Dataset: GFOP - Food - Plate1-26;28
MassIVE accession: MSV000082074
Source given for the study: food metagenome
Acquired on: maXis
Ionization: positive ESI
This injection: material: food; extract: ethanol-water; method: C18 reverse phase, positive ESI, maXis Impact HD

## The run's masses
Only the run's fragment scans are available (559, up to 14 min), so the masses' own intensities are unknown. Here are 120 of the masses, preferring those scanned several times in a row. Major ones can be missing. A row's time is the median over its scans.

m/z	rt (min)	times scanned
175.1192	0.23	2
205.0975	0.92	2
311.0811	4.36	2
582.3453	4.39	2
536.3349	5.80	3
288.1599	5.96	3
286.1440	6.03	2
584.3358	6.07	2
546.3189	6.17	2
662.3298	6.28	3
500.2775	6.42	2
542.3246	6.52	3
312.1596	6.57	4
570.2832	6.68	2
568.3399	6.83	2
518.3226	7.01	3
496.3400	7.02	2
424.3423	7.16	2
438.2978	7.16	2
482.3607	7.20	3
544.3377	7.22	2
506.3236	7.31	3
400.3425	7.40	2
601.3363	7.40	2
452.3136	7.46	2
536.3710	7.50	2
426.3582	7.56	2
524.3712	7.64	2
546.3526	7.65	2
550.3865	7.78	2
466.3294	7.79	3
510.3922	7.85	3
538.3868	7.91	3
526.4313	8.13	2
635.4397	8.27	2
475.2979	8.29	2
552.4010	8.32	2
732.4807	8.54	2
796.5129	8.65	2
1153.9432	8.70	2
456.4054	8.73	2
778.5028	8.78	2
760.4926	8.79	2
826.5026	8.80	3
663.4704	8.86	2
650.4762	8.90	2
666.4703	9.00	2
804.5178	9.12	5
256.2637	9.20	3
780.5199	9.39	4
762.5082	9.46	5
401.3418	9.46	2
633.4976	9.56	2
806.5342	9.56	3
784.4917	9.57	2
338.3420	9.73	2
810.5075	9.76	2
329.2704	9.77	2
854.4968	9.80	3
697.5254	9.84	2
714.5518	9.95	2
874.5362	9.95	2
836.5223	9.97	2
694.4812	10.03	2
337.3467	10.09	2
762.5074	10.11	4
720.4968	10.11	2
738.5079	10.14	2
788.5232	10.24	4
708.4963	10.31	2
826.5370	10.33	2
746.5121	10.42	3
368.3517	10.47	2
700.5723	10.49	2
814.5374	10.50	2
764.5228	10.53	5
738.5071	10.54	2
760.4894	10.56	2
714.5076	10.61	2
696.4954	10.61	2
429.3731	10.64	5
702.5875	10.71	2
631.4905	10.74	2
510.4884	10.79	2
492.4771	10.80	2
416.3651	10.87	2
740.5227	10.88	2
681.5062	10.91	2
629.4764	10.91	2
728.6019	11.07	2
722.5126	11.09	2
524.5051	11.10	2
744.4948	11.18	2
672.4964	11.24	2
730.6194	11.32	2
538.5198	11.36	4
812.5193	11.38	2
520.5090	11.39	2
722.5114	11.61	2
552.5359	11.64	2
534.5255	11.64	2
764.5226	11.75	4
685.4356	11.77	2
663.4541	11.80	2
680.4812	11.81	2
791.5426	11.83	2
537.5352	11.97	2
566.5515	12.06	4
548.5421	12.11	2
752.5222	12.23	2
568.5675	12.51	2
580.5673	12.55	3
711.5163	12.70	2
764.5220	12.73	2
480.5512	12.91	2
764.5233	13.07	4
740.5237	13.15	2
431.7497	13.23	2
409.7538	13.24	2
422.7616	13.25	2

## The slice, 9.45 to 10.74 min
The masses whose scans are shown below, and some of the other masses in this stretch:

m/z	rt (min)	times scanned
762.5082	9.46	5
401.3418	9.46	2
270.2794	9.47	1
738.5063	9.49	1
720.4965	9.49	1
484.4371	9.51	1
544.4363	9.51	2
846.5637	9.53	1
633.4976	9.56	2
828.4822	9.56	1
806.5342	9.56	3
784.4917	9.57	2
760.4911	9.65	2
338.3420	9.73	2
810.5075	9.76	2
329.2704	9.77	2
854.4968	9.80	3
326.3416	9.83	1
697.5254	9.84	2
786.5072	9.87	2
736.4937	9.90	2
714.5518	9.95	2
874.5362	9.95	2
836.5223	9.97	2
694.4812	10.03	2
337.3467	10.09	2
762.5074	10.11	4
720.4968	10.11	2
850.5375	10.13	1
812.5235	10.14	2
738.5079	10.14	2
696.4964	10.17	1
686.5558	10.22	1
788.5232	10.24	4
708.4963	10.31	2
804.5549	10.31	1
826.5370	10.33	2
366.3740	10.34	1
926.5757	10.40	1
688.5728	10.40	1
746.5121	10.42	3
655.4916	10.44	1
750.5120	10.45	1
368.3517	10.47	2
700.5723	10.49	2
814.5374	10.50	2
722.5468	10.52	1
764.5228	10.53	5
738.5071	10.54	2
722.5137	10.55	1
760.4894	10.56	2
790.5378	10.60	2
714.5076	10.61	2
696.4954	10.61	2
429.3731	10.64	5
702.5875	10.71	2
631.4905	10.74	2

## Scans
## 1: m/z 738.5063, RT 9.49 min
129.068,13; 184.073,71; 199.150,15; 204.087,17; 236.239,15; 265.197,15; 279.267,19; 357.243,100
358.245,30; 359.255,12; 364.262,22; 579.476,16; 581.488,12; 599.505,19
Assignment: Composition C41H73NO8P+; not identified further. Likely class: Glycerophospholipids.
Annotated peaks: 204.087 = C8H14NO5+; 265.197 = C20H25+; 357.243 = C23H33O3+; 364.262 = C18H39NO4P+; 579.476 = C32H68O6P+ (C9H5NO2 lost); 599.505 = C39H67O4+ (C2H6NO4P lost)

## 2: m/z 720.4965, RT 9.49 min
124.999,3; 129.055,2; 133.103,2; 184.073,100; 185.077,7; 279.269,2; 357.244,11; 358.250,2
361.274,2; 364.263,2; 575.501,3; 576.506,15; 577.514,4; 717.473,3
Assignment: Ion formula probably C41H71NO7P+. This ion alone may not settle the call.
Annotated peaks: 357.244 = C23H33O3+

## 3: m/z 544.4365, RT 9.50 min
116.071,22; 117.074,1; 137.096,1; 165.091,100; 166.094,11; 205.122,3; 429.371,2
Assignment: Composition C34H58NO4+; not identified further. Likely class: Prenol lipids.
Annotated peaks: 116.071 = C5H10NO2+; 165.091 = C10H13O2+

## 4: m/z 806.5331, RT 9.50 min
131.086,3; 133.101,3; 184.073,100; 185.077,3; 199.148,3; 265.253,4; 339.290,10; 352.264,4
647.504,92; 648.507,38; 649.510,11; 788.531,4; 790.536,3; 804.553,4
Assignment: Ion formula probably C45H77NO9P+.
Annotated peaks: 339.290 = C21H39O3+; 352.264 = C24H34NO+

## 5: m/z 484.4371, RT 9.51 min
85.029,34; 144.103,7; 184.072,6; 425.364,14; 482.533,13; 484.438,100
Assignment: Level 3: CAR 22:0 | C29H57NO4 | [M+H]+. The spectrum gives chain length, not branching or attachment site.
Annotated peaks: 85.029 = C4H5O2+; 144.103 = C7H14NO2+; 425.364 = C26H49O4+ (C3H9N lost); 484.438 = C29H58NO4+ precursor

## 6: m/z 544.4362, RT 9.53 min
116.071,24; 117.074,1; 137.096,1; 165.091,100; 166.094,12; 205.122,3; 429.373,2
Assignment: Composition C34H58NO4+; not identified further. Likely class: Prenol lipids.
Annotated peaks: 116.071 = C5H10NO2+; 165.091 = C10H13O2+

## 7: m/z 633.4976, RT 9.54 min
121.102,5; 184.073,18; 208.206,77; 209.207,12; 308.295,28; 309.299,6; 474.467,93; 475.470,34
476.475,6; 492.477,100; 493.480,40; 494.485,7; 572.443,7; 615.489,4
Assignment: Composition C34H70N2O6P+; not identified further.
Annotated peaks: 121.102 = C9H13+; 208.206 = C14H26N+; 308.295 = C20H38NO+; 474.467 = C32H60NO+; 492.477 = C32H62NO2+ (C2H8NO4P lost); 572.443 = C32H63NO5P+ (C2H7NO lost); 615.489 = C34H68N2O5P+ (H2O lost)

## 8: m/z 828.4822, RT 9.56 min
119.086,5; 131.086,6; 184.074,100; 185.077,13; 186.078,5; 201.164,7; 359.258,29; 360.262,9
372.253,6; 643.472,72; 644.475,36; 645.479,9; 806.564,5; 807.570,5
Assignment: phosphatidylserine; PS 40:10; C46H70NO10P; [M+H]+. Only the total of carbons and double bonds is known.
Annotated peaks: 119.086 = C9H11+; 131.086 = C10H11+; 201.164 = C15H21+; 359.258 = C23H35O3+; 372.253 = C23H34NO3+

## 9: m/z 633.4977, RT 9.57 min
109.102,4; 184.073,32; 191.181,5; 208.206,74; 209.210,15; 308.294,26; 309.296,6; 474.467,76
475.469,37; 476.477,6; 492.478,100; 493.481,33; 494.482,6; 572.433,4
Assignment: Composition C34H70N2O6P+; not identified further. Likely class: Organic phosphoric acids and derivatives.
Annotated peaks: 191.181 = C14H23+; 208.206 = C14H26N+; 474.467 = C32H60NO+; 492.478 = C32H62NO2+ (C2H8NO4P lost)

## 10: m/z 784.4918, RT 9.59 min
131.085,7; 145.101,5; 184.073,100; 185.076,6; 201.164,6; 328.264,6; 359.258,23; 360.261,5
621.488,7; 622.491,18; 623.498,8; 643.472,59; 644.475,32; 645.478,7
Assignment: Composition C45H71NO8P+; not identified further. Likely class: Glycerophospholipids.
Annotated peaks: 131.085 = C10H11+; 145.101 = C11H13+; 201.164 = C15H21+; 328.264 = C22H34NO+; 359.258 = C23H35O3+; 621.488 = C41H65O4+ (C4H6NO4P lost)

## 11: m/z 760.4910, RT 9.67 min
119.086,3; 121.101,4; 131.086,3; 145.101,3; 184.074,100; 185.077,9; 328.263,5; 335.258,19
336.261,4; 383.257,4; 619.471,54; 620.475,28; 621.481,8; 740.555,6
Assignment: Composition C43H71NO8P+; not identified further. Likely class: Glycerophospholipids.
Annotated peaks: 121.101 = C9H13+

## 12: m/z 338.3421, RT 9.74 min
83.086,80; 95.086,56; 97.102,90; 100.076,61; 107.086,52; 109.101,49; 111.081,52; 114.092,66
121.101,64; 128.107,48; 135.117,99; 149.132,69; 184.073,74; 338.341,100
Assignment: Lipid FA 22:1 amide (C22H43NO, [M+H]+), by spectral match. The chain is known only by its carbons and double bonds. Compound class: fatty acid amide.
Annotated peaks: 83.086 = C6H11+; 95.086 = C7H11+; 97.102 = C7H13+; 100.076 = C5H10NO+; 107.086 = C8H11+; 109.101 = C8H13+; 111.081 = C7H11O+; 114.092 = C6H12NO+; 121.101 = C9H13+; 128.107 = C7H14NO+; 135.117 = C10H15+; 149.132 = C11H17+; 338.341 = C22H44NO+ precursor

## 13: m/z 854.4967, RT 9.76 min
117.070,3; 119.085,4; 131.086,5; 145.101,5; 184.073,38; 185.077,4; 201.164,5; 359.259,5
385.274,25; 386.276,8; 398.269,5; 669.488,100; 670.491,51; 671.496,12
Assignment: [M+H]+ of PS 42:11, C48H72NO10P (rule-based lipid annotation).
Annotated peaks: 131.086 = C10H11+; 145.101 = C11H13+; 201.164 = C15H21+; 359.259 = C23H35O3+; 385.274 = C25H37O3+; 398.269 = C25H36NO3+

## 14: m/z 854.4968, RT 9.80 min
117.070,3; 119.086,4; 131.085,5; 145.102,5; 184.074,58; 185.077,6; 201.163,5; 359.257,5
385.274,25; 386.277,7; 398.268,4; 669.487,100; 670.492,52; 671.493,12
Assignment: PS 42:11, C48H72NO10P, [M+H]+; phosphatidylserine by its class-specific fragments. Sum composition; the individual chains are not resolved.
Annotated peaks: 119.086 = C9H11+; 131.085 = C10H11+; 145.102 = C11H13+; 385.274 = C25H37O3+; 398.268 = C18H41NO6P+

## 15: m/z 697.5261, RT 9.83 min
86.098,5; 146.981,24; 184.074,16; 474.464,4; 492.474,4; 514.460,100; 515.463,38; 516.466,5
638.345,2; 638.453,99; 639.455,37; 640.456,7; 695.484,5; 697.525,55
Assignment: Lipid SM 32:1;O2 (C37H75N2O6P, [M+Na]+); chains and positions are not fixed.
Annotated peaks: 86.098 = C5H12N+; 474.464 = C30H61NNaO+; 514.460 = C32H61NNaO2+ (C5H14NO4P lost); 638.453 = C34H66NNaO6P+ (C3H9N lost); 697.525 = C37H75N2NaO6P+ precursor

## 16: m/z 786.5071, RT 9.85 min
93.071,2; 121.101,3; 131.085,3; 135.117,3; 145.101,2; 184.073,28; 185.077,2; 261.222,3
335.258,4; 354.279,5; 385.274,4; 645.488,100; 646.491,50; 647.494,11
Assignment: Composition C45H73NO8P+; not identified further.

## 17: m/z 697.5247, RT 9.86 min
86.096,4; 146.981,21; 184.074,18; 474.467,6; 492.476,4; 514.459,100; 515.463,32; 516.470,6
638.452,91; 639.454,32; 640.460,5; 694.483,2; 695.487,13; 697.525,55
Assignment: Lipid SM 32:1;O2 (C37H75N2O6P, [M+Na]+); chains and positions are not fixed.
Annotated peaks: 86.096 = C5H12N+; 514.459 = C32H61NNaO2+ (C5H14NO4P lost); 638.452 = C34H66NNaO6P+ (C3H9N lost); 697.525 = C37H75N2NaO6P+ precursor

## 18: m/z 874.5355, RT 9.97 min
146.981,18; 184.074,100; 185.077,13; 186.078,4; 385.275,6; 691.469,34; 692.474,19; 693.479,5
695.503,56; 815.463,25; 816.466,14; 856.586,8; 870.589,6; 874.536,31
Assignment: Composition C50H78NNaO8P+; not identified further. Likely class: Glycerophospholipids. This scan alone may not settle the call.
Annotated peaks: 146.981 = C2H5NaO4P+; 385.275 = C25H37O3+; 815.463 = C47H69NaO8P+ (C3H9N lost); 874.536 = C50H78NNaO8P+ precursor

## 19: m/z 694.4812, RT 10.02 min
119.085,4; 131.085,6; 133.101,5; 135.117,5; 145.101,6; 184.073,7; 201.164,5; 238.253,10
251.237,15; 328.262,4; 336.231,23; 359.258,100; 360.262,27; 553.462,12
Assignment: Composition C39H69NO7P+; not identified further. Likely class: Glycerophospholipids.
Annotated peaks: 119.085 = C9H11+; 131.085 = C10H11+; 133.101 = C10H13+; 135.117 = C10H15+; 145.101 = C11H13+; 201.164 = C15H21+; 238.253 = C16H32N+; 251.237 = C17H31O+; 336.231 = C16H35NO4P+; 359.258 = C23H35O3+; 553.462 = C37H61O3+ (C2H8NO4P lost)

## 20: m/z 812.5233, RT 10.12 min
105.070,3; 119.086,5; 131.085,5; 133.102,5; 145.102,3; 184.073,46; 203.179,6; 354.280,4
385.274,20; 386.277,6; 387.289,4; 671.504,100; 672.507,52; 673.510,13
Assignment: Composition C47H75NO8P+; not identified further. Likely class: Glycerophospholipids.
Annotated peaks: 119.086 = C9H11+; 131.085 = C10H11+; 133.102 = C10H13+; 203.179 = C15H23+; 354.280 = C24H36NO+; 385.274 = C25H37O3+; 671.504 = C45H67O4+ (C2H8NO4P lost)

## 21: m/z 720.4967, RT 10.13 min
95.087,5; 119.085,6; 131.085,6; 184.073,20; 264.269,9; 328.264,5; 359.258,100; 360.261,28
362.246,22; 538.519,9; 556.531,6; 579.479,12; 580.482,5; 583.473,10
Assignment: Composition C41H71NO7P+; not identified further. Likely class: Glycerophospholipids.
Annotated peaks: 119.085 = C9H11+; 131.085 = C10H11+; 264.269 = C18H34N+; 328.264 = C22H34NO+; 359.258 = C23H35O3+; 362.246 = C18H37NO4P+; 579.479 = C39H63O3+ (C2H8NO4P lost); 583.473 = C38H63O4+ (C3H8NO3P lost)

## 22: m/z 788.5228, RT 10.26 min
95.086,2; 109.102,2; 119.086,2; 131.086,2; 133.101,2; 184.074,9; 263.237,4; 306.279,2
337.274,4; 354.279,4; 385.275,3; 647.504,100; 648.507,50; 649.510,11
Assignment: Composition C45H75NO8P+; not identified further.

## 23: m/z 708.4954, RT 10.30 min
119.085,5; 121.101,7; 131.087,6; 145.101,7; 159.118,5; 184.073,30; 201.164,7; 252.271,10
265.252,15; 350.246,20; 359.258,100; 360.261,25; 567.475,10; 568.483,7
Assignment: Composition C40H71NO7P+; not identified further. Likely class: Glycerophospholipids.
Annotated peaks: 119.085 = C9H11+; 121.101 = C9H13+; 131.087 = C10H11+; 145.101 = C11H13+; 201.164 = C15H21+; 265.252 = C18H33O+; 350.246 = C17H37NO4P+; 359.258 = C23H35O3+

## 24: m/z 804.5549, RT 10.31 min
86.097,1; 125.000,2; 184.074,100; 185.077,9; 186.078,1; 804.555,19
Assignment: [M+H]+ of PC 38:7, C46H78NO8P (rule-based lipid annotation).

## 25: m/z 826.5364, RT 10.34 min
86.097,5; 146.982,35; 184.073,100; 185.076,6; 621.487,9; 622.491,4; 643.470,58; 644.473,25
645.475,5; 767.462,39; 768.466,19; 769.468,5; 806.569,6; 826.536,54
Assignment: Appears at about the same time as scan 24, and the two masses fit one molecule, C46H78NO8P, as [M+H]+ there and [M+Na]+ here. The ion is then C46H78NNaO8P+.
Annotated peaks: 86.097 = C5H12N+; 146.982 = C2H5NaO4P+; 767.462 = C43H69NaO8P+ (C3H9N lost); 826.536 = C46H78NNaO8P+ precursor

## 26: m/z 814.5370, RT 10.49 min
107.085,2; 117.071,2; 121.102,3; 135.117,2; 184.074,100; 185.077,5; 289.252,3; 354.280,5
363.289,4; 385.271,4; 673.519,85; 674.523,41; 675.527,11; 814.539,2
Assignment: Composition C47H77NO8P+; not identified further. Likely class: Glycerophospholipids.
Annotated peaks: 354.280 = C24H36NO+; 814.539 = C47H77NO8P+ precursor

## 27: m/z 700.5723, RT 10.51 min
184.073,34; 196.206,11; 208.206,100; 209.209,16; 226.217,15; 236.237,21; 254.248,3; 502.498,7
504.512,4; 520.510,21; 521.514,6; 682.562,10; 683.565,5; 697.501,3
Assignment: Mass differences fit H2O to 682.562, C6H12O6 to 520.510. No confident formula. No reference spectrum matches.

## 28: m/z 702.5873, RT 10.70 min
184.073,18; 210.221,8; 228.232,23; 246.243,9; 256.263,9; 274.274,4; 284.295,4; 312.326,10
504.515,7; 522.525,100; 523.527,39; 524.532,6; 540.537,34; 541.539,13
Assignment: Ion C40H80NO8+, likely [M+H]+ of C40H79NO8; structure open.
Annotated peaks: 210.221 = C14H28N+; 228.232 = C14H30NO+; 246.243 = C14H32NO2+; 256.263 = C16H34NO+; 274.274 = C16H36NO2+; 284.295 = C18H38NO+; 312.326 = C20H42NO+; 504.515 = C34H66NO+ (C6H14O7 lost); 522.525 = C34H68NO2+ (C6H12O6 lost); 540.537 = C34H70NO3+ (C6H10O5 lost)

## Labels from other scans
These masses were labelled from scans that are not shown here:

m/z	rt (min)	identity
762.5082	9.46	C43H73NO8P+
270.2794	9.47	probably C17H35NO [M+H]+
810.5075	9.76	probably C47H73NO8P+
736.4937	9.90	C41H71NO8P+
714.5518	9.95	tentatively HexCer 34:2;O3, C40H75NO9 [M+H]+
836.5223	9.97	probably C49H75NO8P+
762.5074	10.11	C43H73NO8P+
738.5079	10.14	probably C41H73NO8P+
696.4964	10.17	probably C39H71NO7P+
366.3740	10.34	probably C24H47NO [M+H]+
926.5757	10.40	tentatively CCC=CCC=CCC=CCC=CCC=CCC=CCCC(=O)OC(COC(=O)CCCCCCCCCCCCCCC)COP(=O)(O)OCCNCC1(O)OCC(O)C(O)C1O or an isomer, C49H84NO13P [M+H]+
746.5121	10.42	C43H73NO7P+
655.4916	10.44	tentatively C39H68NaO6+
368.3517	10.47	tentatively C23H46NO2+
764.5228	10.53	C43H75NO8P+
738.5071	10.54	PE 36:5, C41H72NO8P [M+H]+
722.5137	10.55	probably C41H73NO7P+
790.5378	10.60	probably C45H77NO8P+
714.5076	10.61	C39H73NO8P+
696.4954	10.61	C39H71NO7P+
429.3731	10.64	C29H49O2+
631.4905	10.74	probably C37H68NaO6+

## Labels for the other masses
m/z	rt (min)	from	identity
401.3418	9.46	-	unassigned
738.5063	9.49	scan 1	C41H73NO8P+
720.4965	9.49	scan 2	tentatively C41H71NO7P+
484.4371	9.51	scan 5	CAR 22:0, C29H57NO4 [M+H]+
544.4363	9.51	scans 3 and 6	C34H58NO4+
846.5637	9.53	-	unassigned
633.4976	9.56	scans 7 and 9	C34H70N2O6P+
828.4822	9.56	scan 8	PS 40:10, C46H70NO10P [M+H]+
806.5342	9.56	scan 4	tentatively C45H77NO9P+
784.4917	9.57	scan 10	C45H71NO8P+
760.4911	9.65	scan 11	C43H71NO8P+
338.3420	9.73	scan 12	putatively FA 22:1 amide, C22H43NO [M+H]+, usually a lab contaminant
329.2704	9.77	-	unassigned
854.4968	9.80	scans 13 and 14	PS 42:11, C48H72NO10P [M+H]+
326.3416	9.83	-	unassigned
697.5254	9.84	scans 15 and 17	SM 32:1;O2, C37H75N2O6P [M+Na]+
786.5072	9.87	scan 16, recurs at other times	probably C45H73NO8P+ (perhaps background, or a peak's tail)
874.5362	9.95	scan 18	probably C50H78NNaO8P+
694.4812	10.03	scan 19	C39H69NO7P+
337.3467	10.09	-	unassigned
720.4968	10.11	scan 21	C41H71NO7P+
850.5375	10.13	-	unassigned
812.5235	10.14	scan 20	C47H75NO8P+
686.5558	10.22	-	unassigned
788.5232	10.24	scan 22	probably C45H75NO8P+
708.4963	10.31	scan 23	C40H71NO7P+
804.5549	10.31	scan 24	PC 38:7, C46H78NO8P [M+H]+
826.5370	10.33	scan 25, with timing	probably [M+Na]+ of the molecule that gives 804.5549 (PC 38:7)
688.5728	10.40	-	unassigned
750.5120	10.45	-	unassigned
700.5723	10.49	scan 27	unassigned
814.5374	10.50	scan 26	C47H77NO8P+
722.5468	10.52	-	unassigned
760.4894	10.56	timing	probably [M+Na]+ of the molecule that gives 738.5071 (PE 36:5)
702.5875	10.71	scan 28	probably C40H79NO8 [M+H]+

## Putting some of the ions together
- At 10.31 min, 2 masses probably come from one molecule, PC 38:7 (C46H78NO8P): 804.5549 [M+H]+ and 826.5370 [M+Na]+.
- At 10.54 min, 2 masses probably come from one molecule, PE 36:5 (C41H72NO8P): 738.5071 [M+H]+ and 760.4894 [M+Na]+.